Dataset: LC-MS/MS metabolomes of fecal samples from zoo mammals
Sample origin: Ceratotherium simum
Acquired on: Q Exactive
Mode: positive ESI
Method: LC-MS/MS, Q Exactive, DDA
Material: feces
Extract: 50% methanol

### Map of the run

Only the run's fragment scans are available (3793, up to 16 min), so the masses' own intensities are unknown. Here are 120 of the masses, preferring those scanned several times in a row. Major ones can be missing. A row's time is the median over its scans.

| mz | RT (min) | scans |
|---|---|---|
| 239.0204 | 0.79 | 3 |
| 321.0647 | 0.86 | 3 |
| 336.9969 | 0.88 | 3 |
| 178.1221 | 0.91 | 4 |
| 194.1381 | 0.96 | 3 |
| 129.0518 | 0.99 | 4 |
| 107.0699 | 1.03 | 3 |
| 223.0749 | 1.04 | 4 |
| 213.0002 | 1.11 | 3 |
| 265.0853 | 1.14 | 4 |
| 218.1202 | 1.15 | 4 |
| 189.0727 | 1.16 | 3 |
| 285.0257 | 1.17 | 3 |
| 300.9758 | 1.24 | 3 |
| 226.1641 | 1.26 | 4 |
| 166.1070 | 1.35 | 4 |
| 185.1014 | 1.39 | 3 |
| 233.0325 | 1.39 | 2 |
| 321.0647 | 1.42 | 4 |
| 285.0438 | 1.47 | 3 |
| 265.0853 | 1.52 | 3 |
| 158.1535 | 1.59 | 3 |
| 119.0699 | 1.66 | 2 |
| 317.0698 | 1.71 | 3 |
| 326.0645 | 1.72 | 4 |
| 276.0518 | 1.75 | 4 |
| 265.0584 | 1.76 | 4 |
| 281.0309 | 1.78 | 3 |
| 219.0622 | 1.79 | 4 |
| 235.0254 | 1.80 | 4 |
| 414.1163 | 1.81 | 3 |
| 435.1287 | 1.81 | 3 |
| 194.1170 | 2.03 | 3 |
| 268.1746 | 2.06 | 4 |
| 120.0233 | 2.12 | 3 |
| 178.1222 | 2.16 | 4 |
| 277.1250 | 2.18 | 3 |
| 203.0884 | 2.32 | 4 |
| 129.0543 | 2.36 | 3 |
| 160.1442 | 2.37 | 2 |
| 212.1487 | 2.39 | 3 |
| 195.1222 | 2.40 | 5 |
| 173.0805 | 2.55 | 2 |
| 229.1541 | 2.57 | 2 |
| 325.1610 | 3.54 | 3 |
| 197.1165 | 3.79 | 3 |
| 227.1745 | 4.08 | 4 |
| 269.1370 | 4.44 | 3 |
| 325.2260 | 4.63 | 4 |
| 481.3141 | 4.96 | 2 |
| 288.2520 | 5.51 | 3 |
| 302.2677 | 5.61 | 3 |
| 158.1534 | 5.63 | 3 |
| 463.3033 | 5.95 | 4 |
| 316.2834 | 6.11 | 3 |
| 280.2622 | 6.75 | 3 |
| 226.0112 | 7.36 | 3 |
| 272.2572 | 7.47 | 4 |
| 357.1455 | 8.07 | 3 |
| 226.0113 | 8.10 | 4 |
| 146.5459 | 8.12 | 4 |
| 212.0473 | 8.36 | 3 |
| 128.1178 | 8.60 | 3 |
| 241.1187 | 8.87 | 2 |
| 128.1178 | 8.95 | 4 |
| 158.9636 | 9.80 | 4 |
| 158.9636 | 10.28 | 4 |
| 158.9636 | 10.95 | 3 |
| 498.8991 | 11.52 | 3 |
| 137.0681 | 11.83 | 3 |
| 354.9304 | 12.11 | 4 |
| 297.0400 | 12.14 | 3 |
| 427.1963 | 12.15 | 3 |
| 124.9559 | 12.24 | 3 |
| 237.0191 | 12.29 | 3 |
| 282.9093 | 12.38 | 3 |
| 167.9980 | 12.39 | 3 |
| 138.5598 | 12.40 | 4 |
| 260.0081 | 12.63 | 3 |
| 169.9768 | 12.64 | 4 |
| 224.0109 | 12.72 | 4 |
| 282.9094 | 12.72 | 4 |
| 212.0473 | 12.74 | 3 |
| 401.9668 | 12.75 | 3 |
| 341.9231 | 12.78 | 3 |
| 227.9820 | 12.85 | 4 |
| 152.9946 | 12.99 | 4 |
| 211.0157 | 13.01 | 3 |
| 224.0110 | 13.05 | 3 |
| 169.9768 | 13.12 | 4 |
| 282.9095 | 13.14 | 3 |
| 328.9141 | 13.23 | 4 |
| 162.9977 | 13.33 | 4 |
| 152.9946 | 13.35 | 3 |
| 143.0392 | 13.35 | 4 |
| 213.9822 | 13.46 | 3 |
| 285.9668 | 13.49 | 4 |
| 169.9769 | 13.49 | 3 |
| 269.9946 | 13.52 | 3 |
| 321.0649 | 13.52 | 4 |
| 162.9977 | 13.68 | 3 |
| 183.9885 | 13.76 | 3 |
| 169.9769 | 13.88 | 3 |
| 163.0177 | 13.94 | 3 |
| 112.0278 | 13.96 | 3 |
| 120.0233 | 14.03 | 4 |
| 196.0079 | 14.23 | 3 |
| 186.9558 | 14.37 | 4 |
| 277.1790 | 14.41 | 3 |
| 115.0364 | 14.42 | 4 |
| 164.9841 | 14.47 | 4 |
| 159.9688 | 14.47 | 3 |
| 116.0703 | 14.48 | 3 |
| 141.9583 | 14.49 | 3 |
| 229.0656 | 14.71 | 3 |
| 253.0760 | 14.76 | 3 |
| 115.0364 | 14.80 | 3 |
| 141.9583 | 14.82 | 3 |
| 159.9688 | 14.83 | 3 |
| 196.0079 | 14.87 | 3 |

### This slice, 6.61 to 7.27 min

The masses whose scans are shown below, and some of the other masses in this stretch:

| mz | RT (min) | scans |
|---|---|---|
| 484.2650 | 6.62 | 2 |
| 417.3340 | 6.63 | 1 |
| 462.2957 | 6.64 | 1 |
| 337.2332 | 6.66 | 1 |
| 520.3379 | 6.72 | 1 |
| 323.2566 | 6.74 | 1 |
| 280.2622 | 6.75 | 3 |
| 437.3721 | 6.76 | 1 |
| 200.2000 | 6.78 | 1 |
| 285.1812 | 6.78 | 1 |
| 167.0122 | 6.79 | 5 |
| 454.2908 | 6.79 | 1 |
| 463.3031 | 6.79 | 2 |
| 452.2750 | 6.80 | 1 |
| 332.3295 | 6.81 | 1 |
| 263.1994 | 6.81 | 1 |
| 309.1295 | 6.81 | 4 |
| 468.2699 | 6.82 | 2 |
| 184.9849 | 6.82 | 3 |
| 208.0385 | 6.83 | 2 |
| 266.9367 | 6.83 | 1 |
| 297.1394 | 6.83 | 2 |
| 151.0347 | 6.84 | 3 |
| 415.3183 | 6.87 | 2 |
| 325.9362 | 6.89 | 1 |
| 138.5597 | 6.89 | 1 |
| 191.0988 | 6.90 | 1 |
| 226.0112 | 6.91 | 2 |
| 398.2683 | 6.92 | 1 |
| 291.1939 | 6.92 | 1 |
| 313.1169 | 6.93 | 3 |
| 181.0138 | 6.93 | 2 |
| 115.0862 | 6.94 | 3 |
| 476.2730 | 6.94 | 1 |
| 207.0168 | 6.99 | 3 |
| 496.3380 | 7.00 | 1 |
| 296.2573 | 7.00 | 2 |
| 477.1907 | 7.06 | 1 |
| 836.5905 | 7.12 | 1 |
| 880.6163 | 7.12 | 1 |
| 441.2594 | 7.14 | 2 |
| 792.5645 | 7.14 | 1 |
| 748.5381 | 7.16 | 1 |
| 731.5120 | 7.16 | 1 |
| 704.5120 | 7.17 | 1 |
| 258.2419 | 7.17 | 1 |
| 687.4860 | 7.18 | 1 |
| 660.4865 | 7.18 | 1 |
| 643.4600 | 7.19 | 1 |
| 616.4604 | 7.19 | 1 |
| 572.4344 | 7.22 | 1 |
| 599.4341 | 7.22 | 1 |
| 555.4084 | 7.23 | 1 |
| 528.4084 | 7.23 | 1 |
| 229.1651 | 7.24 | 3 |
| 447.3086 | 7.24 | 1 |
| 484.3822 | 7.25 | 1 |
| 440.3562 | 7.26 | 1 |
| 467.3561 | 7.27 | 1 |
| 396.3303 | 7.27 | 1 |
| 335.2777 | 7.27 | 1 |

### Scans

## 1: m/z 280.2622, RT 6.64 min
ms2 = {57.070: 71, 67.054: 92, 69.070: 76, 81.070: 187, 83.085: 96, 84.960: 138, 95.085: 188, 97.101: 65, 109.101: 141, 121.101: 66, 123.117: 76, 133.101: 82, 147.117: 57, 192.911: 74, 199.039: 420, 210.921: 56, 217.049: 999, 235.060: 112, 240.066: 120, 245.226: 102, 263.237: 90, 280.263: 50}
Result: Best ion formula, uncertain: C18H34NO+. This ion alone may not settle the call. Some main peaks are unassigned, so the spectrum may be mixed.

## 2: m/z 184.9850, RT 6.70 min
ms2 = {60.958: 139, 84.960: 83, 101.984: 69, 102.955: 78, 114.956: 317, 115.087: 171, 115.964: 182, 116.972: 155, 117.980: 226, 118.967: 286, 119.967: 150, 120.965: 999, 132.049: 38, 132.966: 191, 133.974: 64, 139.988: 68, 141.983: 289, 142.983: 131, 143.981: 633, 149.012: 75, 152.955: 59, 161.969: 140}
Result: Reads as inorganic or metal-containing ion. Confidence 0.80.

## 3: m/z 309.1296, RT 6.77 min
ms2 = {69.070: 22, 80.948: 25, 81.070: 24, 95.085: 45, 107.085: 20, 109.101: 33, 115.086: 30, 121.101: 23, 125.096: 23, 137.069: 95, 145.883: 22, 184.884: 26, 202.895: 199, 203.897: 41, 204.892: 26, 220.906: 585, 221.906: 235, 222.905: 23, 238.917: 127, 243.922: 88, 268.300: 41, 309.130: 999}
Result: Best ion formula, uncertain: C12H17N6O4+. The call may need more than this one scan. Some main peaks are unassigned, so the spectrum may be mixed.

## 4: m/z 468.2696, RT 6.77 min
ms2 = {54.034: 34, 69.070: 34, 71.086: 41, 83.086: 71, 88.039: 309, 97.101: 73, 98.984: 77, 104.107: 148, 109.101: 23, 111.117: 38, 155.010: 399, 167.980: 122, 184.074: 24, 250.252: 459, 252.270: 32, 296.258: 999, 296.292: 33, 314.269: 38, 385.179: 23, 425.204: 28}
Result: A weak lead: LPS O-15:1, C21H42NO8P, [M+H]+. Confidence 0.90.
Peak formulas, by exact mass:
- 71.086 C5H11+
- 83.086 C6H11+
- 88.039 C3H6NO2+
- 97.101 C7H13+
- 98.984 H4O4P+
- 104.107 C5H14NO+
- 155.010 C3H8O5P+
- 250.252 C17H32N+
- 296.258 C18H34NO2+

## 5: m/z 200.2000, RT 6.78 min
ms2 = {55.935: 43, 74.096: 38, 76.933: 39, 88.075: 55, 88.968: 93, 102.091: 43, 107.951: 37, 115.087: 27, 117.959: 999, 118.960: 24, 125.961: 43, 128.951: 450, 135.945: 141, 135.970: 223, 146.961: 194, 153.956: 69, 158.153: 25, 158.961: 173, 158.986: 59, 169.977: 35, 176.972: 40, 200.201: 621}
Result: Ion formula C12H26NO+; adduct and structure open. Some main peaks are unassigned, so the spectrum may be mixed.

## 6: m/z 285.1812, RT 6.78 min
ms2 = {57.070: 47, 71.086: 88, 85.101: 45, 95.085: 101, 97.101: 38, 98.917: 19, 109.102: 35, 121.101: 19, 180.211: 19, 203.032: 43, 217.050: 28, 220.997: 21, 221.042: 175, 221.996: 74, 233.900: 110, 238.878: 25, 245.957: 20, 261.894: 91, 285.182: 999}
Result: Ion formula C17H26NaO2+; adduct and structure open. This ion alone may not settle the call.

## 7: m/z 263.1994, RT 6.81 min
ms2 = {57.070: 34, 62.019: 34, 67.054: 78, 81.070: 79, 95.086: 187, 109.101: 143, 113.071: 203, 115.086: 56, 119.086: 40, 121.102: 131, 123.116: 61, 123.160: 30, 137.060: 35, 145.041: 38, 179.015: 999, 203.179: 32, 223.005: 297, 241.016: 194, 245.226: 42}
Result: Ion formula C17H27O2+; adduct and structure open. Some main peaks are unassigned, so the spectrum may be mixed.

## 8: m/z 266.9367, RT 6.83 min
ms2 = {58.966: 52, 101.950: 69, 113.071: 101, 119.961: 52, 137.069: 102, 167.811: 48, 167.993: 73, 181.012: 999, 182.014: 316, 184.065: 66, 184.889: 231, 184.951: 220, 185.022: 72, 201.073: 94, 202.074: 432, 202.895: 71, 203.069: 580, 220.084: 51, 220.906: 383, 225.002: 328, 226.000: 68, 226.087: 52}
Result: Reads as inorganic or metal-containing ion. This scan alone may not settle the call. Confidence 0.78.

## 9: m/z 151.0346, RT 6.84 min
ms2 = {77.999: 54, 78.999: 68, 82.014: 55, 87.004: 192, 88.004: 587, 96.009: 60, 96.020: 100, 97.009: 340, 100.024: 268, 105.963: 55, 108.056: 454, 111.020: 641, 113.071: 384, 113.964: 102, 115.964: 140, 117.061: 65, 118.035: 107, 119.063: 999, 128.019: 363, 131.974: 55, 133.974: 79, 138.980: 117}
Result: Formula: undetermined. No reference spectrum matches.

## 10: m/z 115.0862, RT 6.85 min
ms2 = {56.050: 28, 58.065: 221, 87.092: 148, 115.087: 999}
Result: Ion C5H11N2O+, likely [M+H]+ of C5H10N2O; structure open. Confidence 0.90.
Possible structures for C5H10N2O [M+H]+ (probability):
- 34% 1,3-Dimethyl-2-imidazolidinone, CN1CCN(C)C1=O
- 7% 1-methylpiperazin-2-one, CN1CCNCC1=O
- 59% other
Peak formulas, by exact mass:
- 56.050 C3H6N+ (loss of C2H5NO)
- 58.065 C3H8N+ (loss of C2H3NO)
- 87.092 C4H11N2+ (loss of CO)
- 115.087 C5H11N2O+ precursor

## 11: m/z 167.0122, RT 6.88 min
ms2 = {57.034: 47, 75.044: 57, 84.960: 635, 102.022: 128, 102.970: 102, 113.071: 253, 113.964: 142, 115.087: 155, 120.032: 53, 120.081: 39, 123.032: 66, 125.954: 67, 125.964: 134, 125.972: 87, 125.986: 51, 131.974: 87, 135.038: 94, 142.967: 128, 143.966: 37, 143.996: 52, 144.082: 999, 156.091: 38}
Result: Reads as inorganic or metal-containing ion. This scan alone may not settle the call. Confidence 0.78.

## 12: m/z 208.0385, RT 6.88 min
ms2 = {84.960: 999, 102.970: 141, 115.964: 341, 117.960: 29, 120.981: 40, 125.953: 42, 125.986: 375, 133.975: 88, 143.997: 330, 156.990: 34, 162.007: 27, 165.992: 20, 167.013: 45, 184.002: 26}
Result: Probably not a sample metabolite as such: calcium adduct ion, CaC7H10N3O2+. Confidence 0.80.

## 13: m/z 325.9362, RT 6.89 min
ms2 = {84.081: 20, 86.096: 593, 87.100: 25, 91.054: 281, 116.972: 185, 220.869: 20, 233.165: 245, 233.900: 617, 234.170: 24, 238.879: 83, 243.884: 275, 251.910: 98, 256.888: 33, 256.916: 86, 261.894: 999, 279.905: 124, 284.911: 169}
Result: Reads as inorganic or metal-containing ion. Confidence 0.80.

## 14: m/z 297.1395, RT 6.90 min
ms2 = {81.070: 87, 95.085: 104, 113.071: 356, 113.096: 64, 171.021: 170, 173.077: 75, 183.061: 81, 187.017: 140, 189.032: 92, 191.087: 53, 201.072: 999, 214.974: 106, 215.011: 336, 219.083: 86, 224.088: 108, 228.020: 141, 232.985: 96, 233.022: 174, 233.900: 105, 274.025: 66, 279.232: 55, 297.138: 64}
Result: Reads as metal adduct ion. Confidence 0.58.

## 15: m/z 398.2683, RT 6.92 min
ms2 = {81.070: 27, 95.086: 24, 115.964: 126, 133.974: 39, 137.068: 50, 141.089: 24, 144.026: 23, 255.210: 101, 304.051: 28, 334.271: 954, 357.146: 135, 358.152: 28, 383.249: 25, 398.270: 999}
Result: Ion C20H41NNaO3S+, likely [M+Na]+ of C20H41NO3S; structure open. This ion alone may not settle the call. Confidence 0.80.
Peak formulas, by exact mass:
- 334.271 C19H37NNaO2+ (loss of CH4OS)
- 398.270 C20H41NNaO3S+ precursor

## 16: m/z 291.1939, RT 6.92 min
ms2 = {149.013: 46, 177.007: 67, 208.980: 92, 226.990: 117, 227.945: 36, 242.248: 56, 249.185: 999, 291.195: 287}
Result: Ion formula C18H27O3+; adduct and structure open. This scan alone may not settle the call. Confidence 0.95.
Peak formulas, by exact mass:
- 249.185 C16H25O2+ (loss of C2H2O)
- 291.195 C18H27O3+ precursor

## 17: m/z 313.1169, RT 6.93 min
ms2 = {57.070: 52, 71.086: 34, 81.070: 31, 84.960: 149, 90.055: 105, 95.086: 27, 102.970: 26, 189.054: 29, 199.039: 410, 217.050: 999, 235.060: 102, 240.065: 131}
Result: Candidate ion formulas, none certain: C17H17N2O4+ 0.86. If right, neutral C17H16N2O4, [M+H]+. Assuming C17H17N2O4+: peaks explained: 240.065 C14H10NO3+, 217.050 C12H9O4+, 199.039 C12H7O3+, 90.055 C3H8NO2+, 57.070 C4H9+. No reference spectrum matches.

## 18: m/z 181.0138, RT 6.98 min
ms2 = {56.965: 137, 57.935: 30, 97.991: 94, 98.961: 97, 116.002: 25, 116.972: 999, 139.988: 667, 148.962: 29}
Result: Reads as inorganic or metal-containing ion. Confidence 0.80.

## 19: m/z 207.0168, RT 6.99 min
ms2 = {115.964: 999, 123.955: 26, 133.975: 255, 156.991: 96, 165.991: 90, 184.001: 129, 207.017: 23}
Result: Reads as inorganic or metal-containing ion. Confidence 0.80.

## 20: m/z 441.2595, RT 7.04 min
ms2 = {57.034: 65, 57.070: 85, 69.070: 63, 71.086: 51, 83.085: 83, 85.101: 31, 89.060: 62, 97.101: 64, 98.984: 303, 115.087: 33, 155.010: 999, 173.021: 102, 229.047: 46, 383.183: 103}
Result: A weak lead: LPG O-14:1, C20H41O8P, [M+H]+. Confidence 0.63.
Peak formulas, by exact mass:
- 57.034 C3H5O+
- 57.070 C4H9+
- 69.070 C5H9+
- 71.086 C5H11+
- 83.085 C6H11+
- 89.060 C4H9O2+
- 97.101 C7H13+
- 98.984 H4O4P+
- 155.010 C3H8O5P+
- 173.021 C3H10O6P+
- 229.047 C6H14O7P+
- 383.183 C16H32O8P+ (loss of C4H10)

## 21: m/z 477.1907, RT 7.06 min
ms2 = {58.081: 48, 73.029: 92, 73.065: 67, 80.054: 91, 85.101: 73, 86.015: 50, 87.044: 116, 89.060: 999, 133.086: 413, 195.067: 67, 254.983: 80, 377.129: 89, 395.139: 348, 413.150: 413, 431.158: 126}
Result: Fragments with one fitting formula: 133.086 C6H13O3+, 89.060 C4H9O2+, 87.044 C4H7O2+, 85.101 C6H13+, 73.065 C4H9O+, 73.029 C3H5O2+. Commonly read as 133.086 (polyethylene glycol unit), 89.060 (polyethylene glycol unit), though other structures fit. Formula: undetermined. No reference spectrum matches.

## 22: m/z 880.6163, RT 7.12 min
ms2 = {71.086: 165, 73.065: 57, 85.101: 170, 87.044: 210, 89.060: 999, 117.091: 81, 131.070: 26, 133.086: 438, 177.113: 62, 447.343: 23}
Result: Ion C42H90NO17+, likely [M+NH4]+ of C42H86O17; structure open. Confidence 0.79.
Possible structures for C42H86O17 [M+NH4]+ (probability):
- 47% CCCCCCCCCCOCCOCCOCCOCCOCCOCCOCCOCCOCCOCCOCCOCCOCCOCCOCCOCCO
- 53% other
Peak formulas, by exact mass:
- 71.086 C5H11+
- 73.065 C4H9O+
- 85.101 C6H13+
- 87.044 C4H7O2+
- 89.060 C4H9O2+
- 117.091 C6H13O2+
- 133.086 C6H13O3+
- 177.113 C8H17O4+

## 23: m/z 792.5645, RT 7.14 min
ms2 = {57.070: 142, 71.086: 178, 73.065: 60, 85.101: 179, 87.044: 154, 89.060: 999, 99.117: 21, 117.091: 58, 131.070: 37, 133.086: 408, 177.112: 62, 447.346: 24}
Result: Likely CCCCCCCCCCOCCOCCOCCOCCOCCOCCOCCOCCOCCOCCOCCOCCOCCOCCO or a close isomer (C38H78O15, [M+NH4]+). Confidence 0.71. Likely class: Organooxygen compounds.
Peak formulas, by exact mass:
- 57.070 C4H9+
- 71.086 C5H11+
- 73.065 C4H9O+
- 85.101 C6H13+
- 87.044 C4H7O2+
- 89.060 C4H9O2+
- 117.091 C6H13O2+
- 133.086 C6H13O3+
- 177.112 C8H17O4+

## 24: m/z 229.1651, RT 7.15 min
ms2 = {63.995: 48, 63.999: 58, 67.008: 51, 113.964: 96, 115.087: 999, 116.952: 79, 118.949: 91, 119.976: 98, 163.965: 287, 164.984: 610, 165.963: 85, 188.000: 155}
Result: Ion formula C10H21N4O2+; adduct and structure open.

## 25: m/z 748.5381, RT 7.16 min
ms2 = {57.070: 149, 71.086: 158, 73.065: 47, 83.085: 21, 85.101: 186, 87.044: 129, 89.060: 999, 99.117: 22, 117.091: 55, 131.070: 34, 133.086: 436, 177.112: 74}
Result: [M+NH4]+ of C36H74O14; a weak lead is CCCCCCCCCCOCCOCCOCCOCCOCCOCCOCCOCCOCCOCCOCCOCCOCCO or something close to it. Confidence 0.61. Likely class: Organooxygen compounds.
Peak formulas, by exact mass:
- 57.070 C4H9+
- 71.086 C5H11+
- 73.065 C4H9O+
- 85.101 C6H13+
- 87.044 C4H7O2+
- 89.060 C4H9O2+
- 117.091 C6H13O2+
- 133.086 C6H13O3+
- 177.112 C8H17O4+

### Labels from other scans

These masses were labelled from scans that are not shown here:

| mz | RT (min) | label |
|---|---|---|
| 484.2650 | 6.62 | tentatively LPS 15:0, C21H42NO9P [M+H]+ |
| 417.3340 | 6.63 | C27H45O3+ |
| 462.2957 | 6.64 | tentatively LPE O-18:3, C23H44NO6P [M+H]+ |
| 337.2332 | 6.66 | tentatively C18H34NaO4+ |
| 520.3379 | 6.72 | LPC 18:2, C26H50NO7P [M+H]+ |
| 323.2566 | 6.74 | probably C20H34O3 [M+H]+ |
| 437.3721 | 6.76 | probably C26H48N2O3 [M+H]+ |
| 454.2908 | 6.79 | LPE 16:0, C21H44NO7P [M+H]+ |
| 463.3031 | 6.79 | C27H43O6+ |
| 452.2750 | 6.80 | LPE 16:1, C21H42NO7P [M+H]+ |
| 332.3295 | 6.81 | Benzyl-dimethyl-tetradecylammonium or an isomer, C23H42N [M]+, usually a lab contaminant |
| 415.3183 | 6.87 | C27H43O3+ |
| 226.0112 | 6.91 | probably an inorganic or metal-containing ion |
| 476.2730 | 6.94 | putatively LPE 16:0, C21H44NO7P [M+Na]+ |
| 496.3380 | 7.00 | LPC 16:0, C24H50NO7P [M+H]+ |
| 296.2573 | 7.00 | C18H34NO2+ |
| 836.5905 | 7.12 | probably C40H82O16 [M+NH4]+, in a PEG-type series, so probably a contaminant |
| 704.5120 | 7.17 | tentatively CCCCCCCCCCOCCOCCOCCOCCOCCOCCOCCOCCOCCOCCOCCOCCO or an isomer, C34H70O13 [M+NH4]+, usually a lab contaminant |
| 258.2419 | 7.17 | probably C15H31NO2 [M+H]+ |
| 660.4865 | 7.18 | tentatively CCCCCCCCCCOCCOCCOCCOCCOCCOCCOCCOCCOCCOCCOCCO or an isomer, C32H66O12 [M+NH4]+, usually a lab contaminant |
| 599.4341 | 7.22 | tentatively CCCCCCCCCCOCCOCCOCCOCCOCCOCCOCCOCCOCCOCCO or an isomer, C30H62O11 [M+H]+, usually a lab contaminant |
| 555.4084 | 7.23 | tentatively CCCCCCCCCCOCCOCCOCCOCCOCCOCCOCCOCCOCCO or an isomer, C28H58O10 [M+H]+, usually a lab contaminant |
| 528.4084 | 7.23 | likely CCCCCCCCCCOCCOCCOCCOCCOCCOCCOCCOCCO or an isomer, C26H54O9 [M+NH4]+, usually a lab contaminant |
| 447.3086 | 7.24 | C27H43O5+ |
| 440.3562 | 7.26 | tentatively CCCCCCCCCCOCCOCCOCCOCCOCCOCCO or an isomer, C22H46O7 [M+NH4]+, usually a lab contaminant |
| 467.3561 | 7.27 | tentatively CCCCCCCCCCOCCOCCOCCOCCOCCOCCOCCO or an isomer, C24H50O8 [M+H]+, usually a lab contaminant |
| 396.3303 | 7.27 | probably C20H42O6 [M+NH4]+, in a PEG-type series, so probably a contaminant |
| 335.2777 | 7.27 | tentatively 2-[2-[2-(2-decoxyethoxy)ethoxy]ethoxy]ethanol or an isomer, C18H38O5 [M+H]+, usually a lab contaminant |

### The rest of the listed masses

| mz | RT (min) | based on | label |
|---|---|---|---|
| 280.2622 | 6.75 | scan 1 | tentatively C18H34NO+ (the spectrum may be mixed) |
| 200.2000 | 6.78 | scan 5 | probably C12H26NO+ (the spectrum may be mixed) |
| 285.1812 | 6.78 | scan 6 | probably C17H26NaO2+ |
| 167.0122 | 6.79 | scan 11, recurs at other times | probably an inorganic or metal-containing ion (perhaps background, or a peak's tail) |
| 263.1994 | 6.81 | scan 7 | probably C17H27O2+ (the spectrum may be mixed) |
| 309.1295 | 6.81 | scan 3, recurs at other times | tentatively C12H17N6O4+ (the spectrum may be mixed) (perhaps background, or a peak's tail) |
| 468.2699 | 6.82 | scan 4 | tentatively LPS O-15:1, C21H42NO8P [M+H]+ |
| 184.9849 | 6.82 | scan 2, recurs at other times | probably an inorganic or metal-containing ion (perhaps background, or a peak's tail) |
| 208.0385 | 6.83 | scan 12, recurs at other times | probably a calcium adduct ion (perhaps background, or a peak's tail) |
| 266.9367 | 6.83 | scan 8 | probably an inorganic or metal-containing ion |
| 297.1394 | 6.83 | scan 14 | probably a metal adduct ion |
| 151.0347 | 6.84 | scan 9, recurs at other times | no label (perhaps background, or a peak's tail) |
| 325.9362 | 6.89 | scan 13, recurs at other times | probably an inorganic or metal-containing ion (perhaps background, or a peak's tail) |
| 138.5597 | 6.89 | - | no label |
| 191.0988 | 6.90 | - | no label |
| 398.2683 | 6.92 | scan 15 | probably C20H41NO3S [M+Na]+ |
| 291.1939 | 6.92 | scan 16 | probably C18H27O3+ |
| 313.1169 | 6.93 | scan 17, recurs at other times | no label (perhaps background, or a peak's tail) |
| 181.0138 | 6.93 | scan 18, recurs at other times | probably an inorganic or metal-containing ion (perhaps background, or a peak's tail) |
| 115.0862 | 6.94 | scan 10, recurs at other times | probably C5H10N2O [M+H]+ (perhaps background, or a peak's tail) |
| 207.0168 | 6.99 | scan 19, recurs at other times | probably an inorganic or metal-containing ion (perhaps background, or a peak's tail) |
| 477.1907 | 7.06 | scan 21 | no label |
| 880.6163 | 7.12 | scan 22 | probably C42H86O17 [M+NH4]+, in a PEG-type series, so probably a contaminant |
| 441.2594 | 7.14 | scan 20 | tentatively LPG O-14:1, C20H41O8P [M+H]+ |
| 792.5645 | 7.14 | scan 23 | likely CCCCCCCCCCOCCOCCOCCOCCOCCOCCOCCOCCOCCOCCOCCOCCOCCOCCO or an isomer, C38H78O15 [M+NH4]+, usually a lab contaminant |
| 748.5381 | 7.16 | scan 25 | tentatively CCCCCCCCCCOCCOCCOCCOCCOCCOCCOCCOCCOCCOCCOCCOCCOCCO or an isomer, C36H74O14 [M+NH4]+, usually a lab contaminant |
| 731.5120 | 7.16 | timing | probably [M+H]+ of the molecule that gives 748.5381 (C36H74O14), usually a lab contaminant |
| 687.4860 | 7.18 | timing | probably [M+H]+ of the molecule that gives 704.5120 (C34H70O13), usually a lab contaminant |
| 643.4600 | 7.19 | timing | probably [M+H]+ of the molecule that gives 660.4865 (tentatively CCCCCCCCCCOCCOCCOCCOCCOCCOCCOCCOCCOCCOCCOCCO or an isomer), usually a lab contaminant |
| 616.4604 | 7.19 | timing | probably [M+NH4]+ of the molecule that gives 599.4341 (tentatively CCCCCCCCCCOCCOCCOCCOCCOCCOCCOCCOCCOCCOCCO or an isomer), usually a lab contaminant |
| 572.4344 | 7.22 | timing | probably [M+NH4]+ of the molecule that gives 555.4084 (tentatively CCCCCCCCCCOCCOCCOCCOCCOCCOCCOCCOCCOCCO or an isomer), usually a lab contaminant |
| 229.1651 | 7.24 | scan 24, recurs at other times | probably C10H21N4O2+ (perhaps background, or a peak's tail) |
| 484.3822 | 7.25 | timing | probably [M+NH4]+ of the molecule that gives 467.3561 (tentatively CCCCCCCCCCOCCOCCOCCOCCOCCOCCOCCO or an isomer), usually a lab contaminant |

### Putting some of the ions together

- At 7.16 min, 2 masses probably come from one molecule, tentatively CCCCCCCCCCOCCOCCOCCOCCOCCOCCOCCOCCOCCOCCOCCOCCOCCO or an isomer (C36H74O14), usually a lab contaminant: 748.5381 [M+NH4]+ and 731.5120 [M+H]+.
- At 7.17 min, 2 masses probably come from one molecule, tentatively CCCCCCCCCCOCCOCCOCCOCCOCCOCCOCCOCCOCCOCCOCCOCCO or an isomer (C34H70O13), usually a lab contaminant: 704.5120 [M+NH4]+ and 687.4860 [M+H]+.
- At 7.18 min, 2 masses probably come from one molecule, tentatively CCCCCCCCCCOCCOCCOCCOCCOCCOCCOCCOCCOCCOCCOCCO or an isomer (C32H66O12), usually a lab contaminant: 660.4865 [M+NH4]+ and 643.4600 [M+H]+.
- At 7.22 min, 2 masses probably come from one molecule, tentatively CCCCCCCCCCOCCOCCOCCOCCOCCOCCOCCOCCOCCOCCO or an isomer (C30H62O11), usually a lab contaminant: 599.4341 [M+H]+ and 616.4604 [M+NH4]+.
- At 7.23 min, 2 masses probably come from one molecule, tentatively CCCCCCCCCCOCCOCCOCCOCCOCCOCCOCCOCCOCCO or an isomer (C28H58O10), usually a lab contaminant: 555.4084 [M+H]+ and 572.4344 [M+NH4]+.
- At 7.27 min, 2 masses probably come from one molecule, tentatively CCCCCCCCCCOCCOCCOCCOCCOCCOCCOCCO or an isomer (C24H50O8), usually a lab contaminant: 467.3561 [M+H]+ and 484.3822 [M+NH4]+.